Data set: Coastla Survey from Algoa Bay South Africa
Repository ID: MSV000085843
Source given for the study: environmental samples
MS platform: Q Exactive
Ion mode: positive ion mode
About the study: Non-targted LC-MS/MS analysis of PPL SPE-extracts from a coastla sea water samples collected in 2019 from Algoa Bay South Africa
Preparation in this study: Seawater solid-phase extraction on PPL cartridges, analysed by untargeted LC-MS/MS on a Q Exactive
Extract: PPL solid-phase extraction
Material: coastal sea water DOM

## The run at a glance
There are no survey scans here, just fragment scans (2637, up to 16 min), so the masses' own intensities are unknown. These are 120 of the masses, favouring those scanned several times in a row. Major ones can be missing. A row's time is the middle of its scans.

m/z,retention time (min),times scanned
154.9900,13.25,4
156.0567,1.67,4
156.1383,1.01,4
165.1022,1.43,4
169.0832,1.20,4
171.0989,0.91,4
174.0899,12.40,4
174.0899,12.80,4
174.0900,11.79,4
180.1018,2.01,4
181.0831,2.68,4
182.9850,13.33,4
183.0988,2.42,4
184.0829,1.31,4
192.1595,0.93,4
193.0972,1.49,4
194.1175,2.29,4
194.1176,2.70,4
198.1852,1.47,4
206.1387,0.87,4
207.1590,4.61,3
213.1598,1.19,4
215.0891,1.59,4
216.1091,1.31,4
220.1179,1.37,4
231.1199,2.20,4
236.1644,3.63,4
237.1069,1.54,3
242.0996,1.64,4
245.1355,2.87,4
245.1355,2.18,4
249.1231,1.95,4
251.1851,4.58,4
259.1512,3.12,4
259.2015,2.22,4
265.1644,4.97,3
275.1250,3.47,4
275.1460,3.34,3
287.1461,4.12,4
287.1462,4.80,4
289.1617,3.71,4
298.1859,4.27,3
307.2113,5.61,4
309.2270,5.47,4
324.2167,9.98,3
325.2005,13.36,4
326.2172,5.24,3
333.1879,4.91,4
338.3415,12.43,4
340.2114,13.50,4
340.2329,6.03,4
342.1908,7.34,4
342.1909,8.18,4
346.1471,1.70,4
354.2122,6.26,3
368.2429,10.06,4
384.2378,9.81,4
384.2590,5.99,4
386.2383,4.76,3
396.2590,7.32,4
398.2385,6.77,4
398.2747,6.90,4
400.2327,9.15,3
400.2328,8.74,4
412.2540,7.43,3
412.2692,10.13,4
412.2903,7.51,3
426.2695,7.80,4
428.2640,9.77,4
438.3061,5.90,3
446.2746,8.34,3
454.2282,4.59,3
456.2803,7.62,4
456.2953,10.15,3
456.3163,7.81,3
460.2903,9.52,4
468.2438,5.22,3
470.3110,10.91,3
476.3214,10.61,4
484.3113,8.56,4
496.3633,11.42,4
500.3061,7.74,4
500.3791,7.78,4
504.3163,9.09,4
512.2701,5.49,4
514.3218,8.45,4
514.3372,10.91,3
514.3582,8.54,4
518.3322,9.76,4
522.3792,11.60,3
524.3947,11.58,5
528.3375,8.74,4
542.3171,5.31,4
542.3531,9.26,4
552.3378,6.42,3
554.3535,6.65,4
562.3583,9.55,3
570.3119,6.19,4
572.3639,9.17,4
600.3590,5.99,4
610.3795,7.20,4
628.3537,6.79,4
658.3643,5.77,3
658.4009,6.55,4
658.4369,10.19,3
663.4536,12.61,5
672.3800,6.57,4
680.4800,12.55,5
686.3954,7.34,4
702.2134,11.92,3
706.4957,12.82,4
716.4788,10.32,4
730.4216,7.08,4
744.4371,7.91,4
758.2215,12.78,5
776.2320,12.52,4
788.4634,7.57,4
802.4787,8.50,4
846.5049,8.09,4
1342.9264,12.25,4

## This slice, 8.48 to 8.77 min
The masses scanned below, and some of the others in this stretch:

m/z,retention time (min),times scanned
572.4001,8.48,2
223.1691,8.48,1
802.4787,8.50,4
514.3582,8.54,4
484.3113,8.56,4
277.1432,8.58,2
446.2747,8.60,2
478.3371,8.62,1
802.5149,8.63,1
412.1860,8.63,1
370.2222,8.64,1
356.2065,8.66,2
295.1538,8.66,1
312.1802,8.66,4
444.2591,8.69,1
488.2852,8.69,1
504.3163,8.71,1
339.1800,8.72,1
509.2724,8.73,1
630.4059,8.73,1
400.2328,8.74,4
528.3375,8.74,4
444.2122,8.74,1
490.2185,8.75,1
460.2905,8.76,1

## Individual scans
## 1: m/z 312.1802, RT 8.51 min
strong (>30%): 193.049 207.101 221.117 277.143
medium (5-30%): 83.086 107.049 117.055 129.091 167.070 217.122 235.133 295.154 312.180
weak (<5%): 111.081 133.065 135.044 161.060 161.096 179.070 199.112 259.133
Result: C16H26NO5+; most likely C16H22O5 as [M+NH4]+. No structure assigned.
Peak assignments:
- 312.180 precursor
- 295.154 C16H23O5+
- 277.143 C16H21O4+
- 235.133 C14H19O3+
- 221.117 C13H17O3+
- 217.122 C14H17O2+
- 207.101 C12H15O3+
- 179.070 C10H11O3+
- 167.070 C9H11O3+
- 161.096 C11H13O+
- 129.091 C7H13O2+
- 117.055 C5H9O3+
- 111.081 C7H11O+
- 107.049 C7H7O+
- 83.086 C6H11+

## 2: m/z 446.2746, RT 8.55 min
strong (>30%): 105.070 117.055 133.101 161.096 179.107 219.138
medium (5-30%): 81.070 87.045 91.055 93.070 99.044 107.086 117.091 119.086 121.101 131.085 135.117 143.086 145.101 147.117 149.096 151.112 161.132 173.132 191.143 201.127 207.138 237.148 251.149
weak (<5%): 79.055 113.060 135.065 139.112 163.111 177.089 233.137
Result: Composition C22H40NO8+; not identified further.
Peak assignments:
- 251.149 C11H23O6+
- 237.148 C14H21O3+
- 219.138 C14H19O2+
- 207.138 C13H19O2+
- 201.127 C14H17O+
- 191.143 C13H19O+
- 179.107 C11H15O2+
- 173.132 C13H17+
- 161.132 C12H17+
- 161.096 C11H13O+
- 151.112 C10H15O+
- 149.096 C10H13O+
- 147.117 C11H15+
- 145.101 C11H13+
- 143.086 C11H11+
- 139.112 C9H15O+
- 135.117 C10H15+
- 135.065 C5H11O4+
- 133.101 C10H13+
- 131.085 C10H11+
- 121.101 C9H13+
- 119.086 C9H11+
- 117.091 C6H13O2+
- 117.055 C5H9O3+
- 113.060 C6H9O2+
- 107.086 C8H11+
- 105.070 C8H9+
- 99.044 C5H7O2+
- 93.070 C7H9+
- 91.055 C7H7+
- 87.045 C4H7O2+
- 81.070 C6H9+
- 79.055 C6H7+

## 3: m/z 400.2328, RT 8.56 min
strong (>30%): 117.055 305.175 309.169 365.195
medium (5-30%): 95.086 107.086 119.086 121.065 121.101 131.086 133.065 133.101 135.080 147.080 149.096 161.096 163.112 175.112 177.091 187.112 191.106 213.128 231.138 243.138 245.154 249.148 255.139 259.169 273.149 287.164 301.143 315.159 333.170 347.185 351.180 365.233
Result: C20H34NO7+; most likely C20H30O7 as [M+NH4]+. No structure assigned.
Peak assignments:
- 365.195 C20H29O6+
- 351.180 C19H27O6+
- 347.185 C20H27O5+
- 333.170 C19H25O5+
- 315.159 C19H23O4+
- 309.169 C17H25O5+
- 305.175 C18H25O4+
- 301.143 C18H21O4+
- 287.164 C18H23O3+
- 273.149 C17H21O3+
- 259.169 C17H23O2+
- 255.139 C17H19O2+
- 249.148 C15H21O3+
- 213.128 C15H17O+
- 191.106 C12H15O2+
- 187.112 C13H15O+
- 177.091 C11H13O2+
- 175.112 C12H15O+
- 163.112 C11H15O+
- 161.096 C11H13O+
- 149.096 C10H13O+
- 147.080 C10H11O+
- 135.080 C9H11O+
- 133.101 C10H13+
- 133.065 C9H9O+
- 131.086 C10H11+
- 121.101 C9H13+
- 121.065 C8H9O+
- 119.086 C9H11+
- 117.055 C5H9O3+
- 107.086 C8H11+
- 95.086 C7H11+

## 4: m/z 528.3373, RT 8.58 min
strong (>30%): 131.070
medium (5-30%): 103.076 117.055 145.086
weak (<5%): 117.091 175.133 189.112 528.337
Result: C24H50NO11+; most likely C24H46O11 as [M+NH4]+. No structure assigned.
Peak assignments:
- 528.337 precursor
- 189.112 C9H17O4+
- 145.086 C7H13O3+
- 131.070 C6H11O3+
- 117.091 C6H13O2+
- 117.055 C5H9O3+
- 103.076 C5H11O2+

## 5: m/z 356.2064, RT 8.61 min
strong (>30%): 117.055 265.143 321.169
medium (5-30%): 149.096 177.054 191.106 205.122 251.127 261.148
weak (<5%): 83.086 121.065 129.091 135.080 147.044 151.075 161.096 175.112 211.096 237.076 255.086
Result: C18H30NO6+; most likely C18H26O6 as [M+NH4]+. No structure assigned.
Peak assignments:
- 321.169 C18H25O5+
- 265.143 C15H21O4+
- 261.148 C16H21O3+
- 251.127 C14H19O4+
- 205.122 C13H17O2+
- 191.106 C12H15O2+
- 177.054 C10H9O3+
- 149.096 C10H13O+
- 129.091 C7H13O2+
- 117.055 C5H9O3+

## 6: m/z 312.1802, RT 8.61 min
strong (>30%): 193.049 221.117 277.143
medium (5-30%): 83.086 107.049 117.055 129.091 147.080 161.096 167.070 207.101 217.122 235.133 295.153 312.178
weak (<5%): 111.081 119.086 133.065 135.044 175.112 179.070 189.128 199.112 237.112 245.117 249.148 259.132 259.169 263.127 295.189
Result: Composition C16H26NO5+; not identified further.
Peak assignments:
- 312.178 precursor
- 295.153 C16H23O5+
- 277.143 C16H21O4+
- 235.133 C14H19O3+
- 221.117 C13H17O3+
- 217.122 C14H17O2+
- 207.101 C12H15O3+
- 179.070 C10H11O3+
- 167.070 C9H11O3+
- 161.096 C11H13O+
- 147.080 C10H11O+
- 129.091 C7H13O2+
- 117.055 C5H9O3+
- 111.081 C7H11O+
- 107.049 C7H7O+
- 83.086 C6H11+

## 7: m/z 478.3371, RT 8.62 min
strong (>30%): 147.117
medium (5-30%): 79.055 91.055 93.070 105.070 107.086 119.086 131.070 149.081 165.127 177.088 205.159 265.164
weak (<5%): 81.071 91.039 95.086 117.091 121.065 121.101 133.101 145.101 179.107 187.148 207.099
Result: C24H48NO8+; most likely C24H44O8 as [M+NH4]+. No structure assigned.
Peak assignments:
- 265.164 C12H25O6+
- 205.159 C14H21O+
- 165.127 C11H17O+
- 149.081 C6H13O4+
- 147.117 C11H15+
- 145.101 C11H13+
- 131.070 C6H11O3+
- 121.101 C9H13+
- 121.065 C8H9O+
- 119.086 C9H11+
- 107.086 C8H11+
- 105.070 C8H9+
- 93.070 C7H9+
- 91.055 C7H7+
- 79.055 C6H7+

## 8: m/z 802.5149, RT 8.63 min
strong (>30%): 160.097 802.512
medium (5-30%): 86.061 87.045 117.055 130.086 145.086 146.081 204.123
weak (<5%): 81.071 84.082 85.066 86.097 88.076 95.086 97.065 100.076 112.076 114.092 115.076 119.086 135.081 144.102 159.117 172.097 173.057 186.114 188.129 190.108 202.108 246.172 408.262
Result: By mass alone: 160.097 C7H14NO3+, 146.081 C6H12NO3+, 145.086 C7H13O3+, 130.086 C6H12NO2+, 117.055 C5H9O3+, 88.076 C4H10NO+, 87.045 C4H7O2+, 86.061 C4H8NO+.

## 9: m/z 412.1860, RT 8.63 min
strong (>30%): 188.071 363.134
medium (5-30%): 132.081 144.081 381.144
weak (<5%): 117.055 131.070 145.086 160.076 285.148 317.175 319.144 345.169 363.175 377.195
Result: Candidate ion formulas, none certain: C22H26N3O5+ 0.67. The first would be C22H25N3O5 as [M+H]+. If C22H26N3O5+: peaks explained: 381.144 C21H21N2O5+, 363.134 C21H19N2O4+, 188.071 C11H10NO2+, 144.081 C10H10N+, 132.081 C9H10N+, 131.070 C6H11O3+, 117.055 C5H9O3+.

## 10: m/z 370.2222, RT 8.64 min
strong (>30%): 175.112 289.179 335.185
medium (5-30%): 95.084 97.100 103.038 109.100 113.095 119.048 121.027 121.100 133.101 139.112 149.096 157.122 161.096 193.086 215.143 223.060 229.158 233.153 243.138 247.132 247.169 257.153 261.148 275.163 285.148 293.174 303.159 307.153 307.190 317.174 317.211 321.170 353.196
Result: C19H32NO6+; most likely C19H28O6 as [M+NH4]+. No structure assigned. A better scan would help confirm this.
Peak assignments:
- 353.196 C19H29O6+
- 335.185 C19H27O5+
- 321.170 C18H25O5+
- 317.174 C19H25O4+
- 307.190 C18H27O4+
- 307.153 C17H23O5+
- 303.159 C18H23O4+
- 293.174 C17H25O4+
- 289.179 C18H25O3+
- 285.148 C18H21O3+
- 247.169 C16H23O2+
- 243.138 C16H19O2+
- 233.153 C15H21O2+
- 229.158 C16H21O+
- 193.086 C11H13O3+
- 175.112 C12H15O+
- 161.096 C11H13O+
- 157.122 C9H17O2+
- 149.096 C10H13O+
- 139.112 C9H15O+
- 133.101 C10H13+

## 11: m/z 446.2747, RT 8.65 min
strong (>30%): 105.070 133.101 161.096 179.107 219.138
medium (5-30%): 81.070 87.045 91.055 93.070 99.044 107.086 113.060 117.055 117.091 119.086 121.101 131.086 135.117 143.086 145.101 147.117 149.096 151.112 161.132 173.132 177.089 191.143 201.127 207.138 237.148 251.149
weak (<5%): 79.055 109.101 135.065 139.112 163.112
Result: Composition C22H40NO8+; not identified further.
Peak assignments:
- 251.149 C11H23O6+
- 237.148 C14H21O3+
- 219.138 C14H19O2+
- 207.138 C13H19O2+
- 201.127 C14H17O+
- 191.143 C13H19O+
- 179.107 C11H15O2+
- 173.132 C13H17+
- 163.112 C11H15O+
- 161.132 C12H17+
- 161.096 C11H13O+
- 151.112 C10H15O+
- 149.096 C10H13O+
- 147.117 C11H15+
- 145.101 C11H13+
- 143.086 C11H11+
- 139.112 C9H15O+
- 135.117 C10H15+
- 135.065 C5H11O4+
- 133.101 C10H13+
- 131.086 C10H11+
- 121.101 C9H13+
- 119.086 C9H11+
- 117.091 C6H13O2+
- 117.055 C5H9O3+
- 113.060 C6H9O2+
- 109.101 C8H13+
- 107.086 C8H11+
- 105.070 C8H9+
- 99.044 C5H7O2+
- 93.070 C7H9+
- 91.055 C7H7+
- 87.045 C4H7O2+
- 81.070 C6H9+
- 79.055 C6H7+

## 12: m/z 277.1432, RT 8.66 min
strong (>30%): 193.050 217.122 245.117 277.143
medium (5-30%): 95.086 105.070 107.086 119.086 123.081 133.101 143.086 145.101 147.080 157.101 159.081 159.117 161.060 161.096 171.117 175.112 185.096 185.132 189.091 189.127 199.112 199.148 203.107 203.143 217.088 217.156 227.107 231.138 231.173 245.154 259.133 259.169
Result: Composition C16H21O4+; not identified further.
Peak assignments:
- 277.143 precursor
- 259.133 C16H19O3+
- 245.117 C15H17O3+
- 231.138 C15H19O2+
- 227.107 C15H15O2+
- 217.122 C14H17O2+
- 203.143 C14H19O+
- 203.107 C13H15O2+
- 199.148 C15H19+
- 199.112 C14H15O+
- 193.050 C10H9O4+
- 189.127 C13H17O+
- 189.091 C12H13O2+
- 185.132 C14H17+
- 185.096 C13H13O+
- 175.112 C12H15O+
- 171.117 C13H15+
- 161.096 C11H13O+
- 161.060 C10H9O2+
- 159.117 C12H15+
- 159.081 C11H11O+
- 157.101 C12H13+
- 147.080 C10H11O+
- 145.101 C11H13+
- 143.086 C11H11+
- 133.101 C10H13+
- 123.081 C8H11O+
- 119.086 C9H11+
- 107.086 C8H11+
- 105.070 C8H9+
- 95.086 C7H11+

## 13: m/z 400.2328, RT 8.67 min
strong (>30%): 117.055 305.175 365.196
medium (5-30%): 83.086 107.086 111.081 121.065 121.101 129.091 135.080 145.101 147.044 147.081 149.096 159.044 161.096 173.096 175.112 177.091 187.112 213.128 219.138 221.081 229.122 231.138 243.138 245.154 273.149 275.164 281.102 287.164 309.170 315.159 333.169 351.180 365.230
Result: C20H34NO7+; most likely C20H30O7 as [M+NH4]+. No structure assigned.
Peak assignments:
- 365.196 C20H29O6+
- 351.180 C19H27O6+
- 333.169 C19H25O5+
- 315.159 C19H23O4+
- 309.170 C17H25O5+
- 305.175 C18H25O4+
- 287.164 C18H23O3+
- 275.164 C17H23O3+
- 273.149 C17H21O3+
- 219.138 C14H19O2+
- 213.128 C15H17O+
- 187.112 C13H15O+
- 177.091 C11H13O2+
- 175.112 C12H15O+
- 173.096 C12H13O+
- 161.096 C11H13O+
- 159.044 C10H7O2+
- 149.096 C10H13O+
- 147.081 C10H11O+
- 147.044 C9H7O2+
- 145.101 C11H13+
- 135.080 C9H11O+
- 129.091 C7H13O2+
- 121.101 C9H13+
- 121.065 C8H9O+
- 117.055 C5H9O3+
- 111.081 C7H11O+
- 107.086 C8H11+
- 83.086 C6H11+

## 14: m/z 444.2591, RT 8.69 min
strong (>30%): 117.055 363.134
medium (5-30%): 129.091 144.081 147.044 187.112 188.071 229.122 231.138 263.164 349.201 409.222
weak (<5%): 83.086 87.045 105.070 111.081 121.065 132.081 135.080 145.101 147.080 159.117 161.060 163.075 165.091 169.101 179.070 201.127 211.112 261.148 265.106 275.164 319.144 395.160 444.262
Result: Best ion formula, uncertain: C22H38NO8+.
Peak assignments:
- 444.262 precursor
- 409.222 C22H33O7+
- 349.201 C20H29O5+
- 263.164 C16H23O3+
- 231.138 C15H19O2+
- 229.122 C15H17O2+
- 188.071 C11H10NO2+
- 187.112 C13H15O+
- 147.044 C9H7O2+
- 129.091 C7H13O2+
- 117.055 C5H9O3+

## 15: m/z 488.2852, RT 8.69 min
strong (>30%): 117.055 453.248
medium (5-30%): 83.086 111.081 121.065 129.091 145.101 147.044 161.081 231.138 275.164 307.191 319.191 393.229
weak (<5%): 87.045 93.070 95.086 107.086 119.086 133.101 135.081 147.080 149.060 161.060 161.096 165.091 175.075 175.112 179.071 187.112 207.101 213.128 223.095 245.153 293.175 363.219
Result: C24H42NO9+; most likely C24H38O9 as [M+NH4]+. No structure assigned.
Peak assignments:
- 453.248 C24H37O8+
- 393.229 C22H33O6+
- 307.191 C18H27O4+
- 231.138 C15H19O2+
- 161.081 C7H13O4+
- 147.044 C9H7O2+
- 145.101 C11H13+
- 129.091 C7H13O2+
- 121.065 C8H9O+
- 117.055 C5H9O3+
- 111.081 C7H11O+
- 87.045 C4H7O2+
- 83.086 C6H11+

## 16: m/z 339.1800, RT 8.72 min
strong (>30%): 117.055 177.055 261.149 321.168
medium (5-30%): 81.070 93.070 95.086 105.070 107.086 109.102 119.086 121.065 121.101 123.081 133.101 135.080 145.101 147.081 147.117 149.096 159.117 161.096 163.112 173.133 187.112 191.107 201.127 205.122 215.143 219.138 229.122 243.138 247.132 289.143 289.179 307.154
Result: Composition C18H27O6+; not identified further.
Peak assignments:
- 307.154 C17H23O5+
- 289.143 C17H21O4+
- 261.149 C16H21O3+
- 247.132 C15H19O3+
- 243.138 C16H19O2+
- 229.122 C15H17O2+
- 219.138 C14H19O2+
- 215.143 C15H19O+
- 205.122 C13H17O2+
- 201.127 C14H17O+
- 191.107 C12H15O2+
- 187.112 C13H15O+
- 177.055 C10H9O3+
- 173.133 C13H17+
- 163.112 C11H15O+
- 161.096 C11H13O+
- 159.117 C12H15+
- 149.096 C10H13O+
- 147.117 C11H15+
- 147.081 C10H11O+
- 145.101 C11H13+
- 135.080 C9H11O+
- 133.101 C10H13+
- 123.081 C8H11O+
- 121.101 C9H13+
- 121.065 C8H9O+
- 119.086 C9H11+
- 117.055 C5H9O3+
- 109.102 C8H13+
- 107.086 C8H11+
- 105.070 C8H9+
- 95.086 C7H11+
- 93.070 C7H9+
- 81.070 C6H9+

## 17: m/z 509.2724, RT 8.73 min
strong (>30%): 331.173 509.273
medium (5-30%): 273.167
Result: C25H42NaO9+; most likely C25H42O9 as [M+Na]+. No structure assigned. This ion alone may not settle the call.
Peak assignments:
- 509.273 precursor
- 331.173 C14H28NaO7+
- 273.167 C12H26NaO5+

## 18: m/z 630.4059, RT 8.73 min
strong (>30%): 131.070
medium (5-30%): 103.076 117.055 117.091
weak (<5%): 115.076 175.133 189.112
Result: Best ion formula, uncertain: C29H60NO13+.
Peak assignments:
- 189.112 C9H17O4+
- 131.070 C6H11O3+
- 117.091 C6H13O2+
- 117.055 C5H9O3+
- 103.076 C5H11O2+

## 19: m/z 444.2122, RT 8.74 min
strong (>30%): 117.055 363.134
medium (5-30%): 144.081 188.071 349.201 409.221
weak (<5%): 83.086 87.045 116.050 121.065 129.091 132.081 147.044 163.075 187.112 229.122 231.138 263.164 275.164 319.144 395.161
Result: Best ion formula, uncertain: C23H30N3O6+.
Peak assignments:
- 363.134 C21H19N2O4+
- 349.201 C20H29O5+
- 231.138 C15H19O2+
- 188.071 C11H10NO2+
- 147.044 C9H7O2+
- 144.081 C10H10N+
- 117.055 C5H9O3+

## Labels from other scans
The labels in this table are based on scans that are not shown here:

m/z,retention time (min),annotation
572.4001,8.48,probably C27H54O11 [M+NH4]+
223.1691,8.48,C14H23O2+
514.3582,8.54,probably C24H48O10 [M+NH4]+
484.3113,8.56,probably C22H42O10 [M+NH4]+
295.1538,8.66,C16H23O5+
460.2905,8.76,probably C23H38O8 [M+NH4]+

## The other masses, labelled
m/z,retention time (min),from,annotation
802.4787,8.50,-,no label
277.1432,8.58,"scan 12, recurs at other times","C16H21O4+ (perhaps background, or a peak's tail)"
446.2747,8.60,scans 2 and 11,C22H40NO8+
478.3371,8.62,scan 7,probably C24H44O8 [M+NH4]+
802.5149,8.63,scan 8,no label
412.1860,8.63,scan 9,no label
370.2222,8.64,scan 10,probably C19H28O6 [M+NH4]+
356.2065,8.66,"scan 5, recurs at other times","probably C18H26O6 [M+NH4]+ (perhaps background, or a peak's tail)"
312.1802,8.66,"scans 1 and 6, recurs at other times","probably C16H22O5 [M+NH4]+ (perhaps background, or a peak's tail)"
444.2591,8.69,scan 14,tentatively C22H38NO8+
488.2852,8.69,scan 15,probably C24H38O9 [M+NH4]+
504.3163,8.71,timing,probably [M+NH4]+ of the molecule that gives 509.2724 (C25H42O9)
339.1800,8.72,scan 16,C18H27O6+
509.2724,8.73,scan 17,probably C25H42O9 [M+Na]+
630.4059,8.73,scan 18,tentatively C29H60NO13+
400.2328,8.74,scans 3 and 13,probably C20H30O7 [M+NH4]+
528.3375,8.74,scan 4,probably C24H46O11 [M+NH4]+
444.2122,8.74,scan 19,tentatively C23H30N3O6+
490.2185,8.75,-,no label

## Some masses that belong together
- At 8.73 min, 2 masses probably come from one molecule, C25H42O9: 509.2724 [M+Na]+ and 504.3163 [M+NH4]+.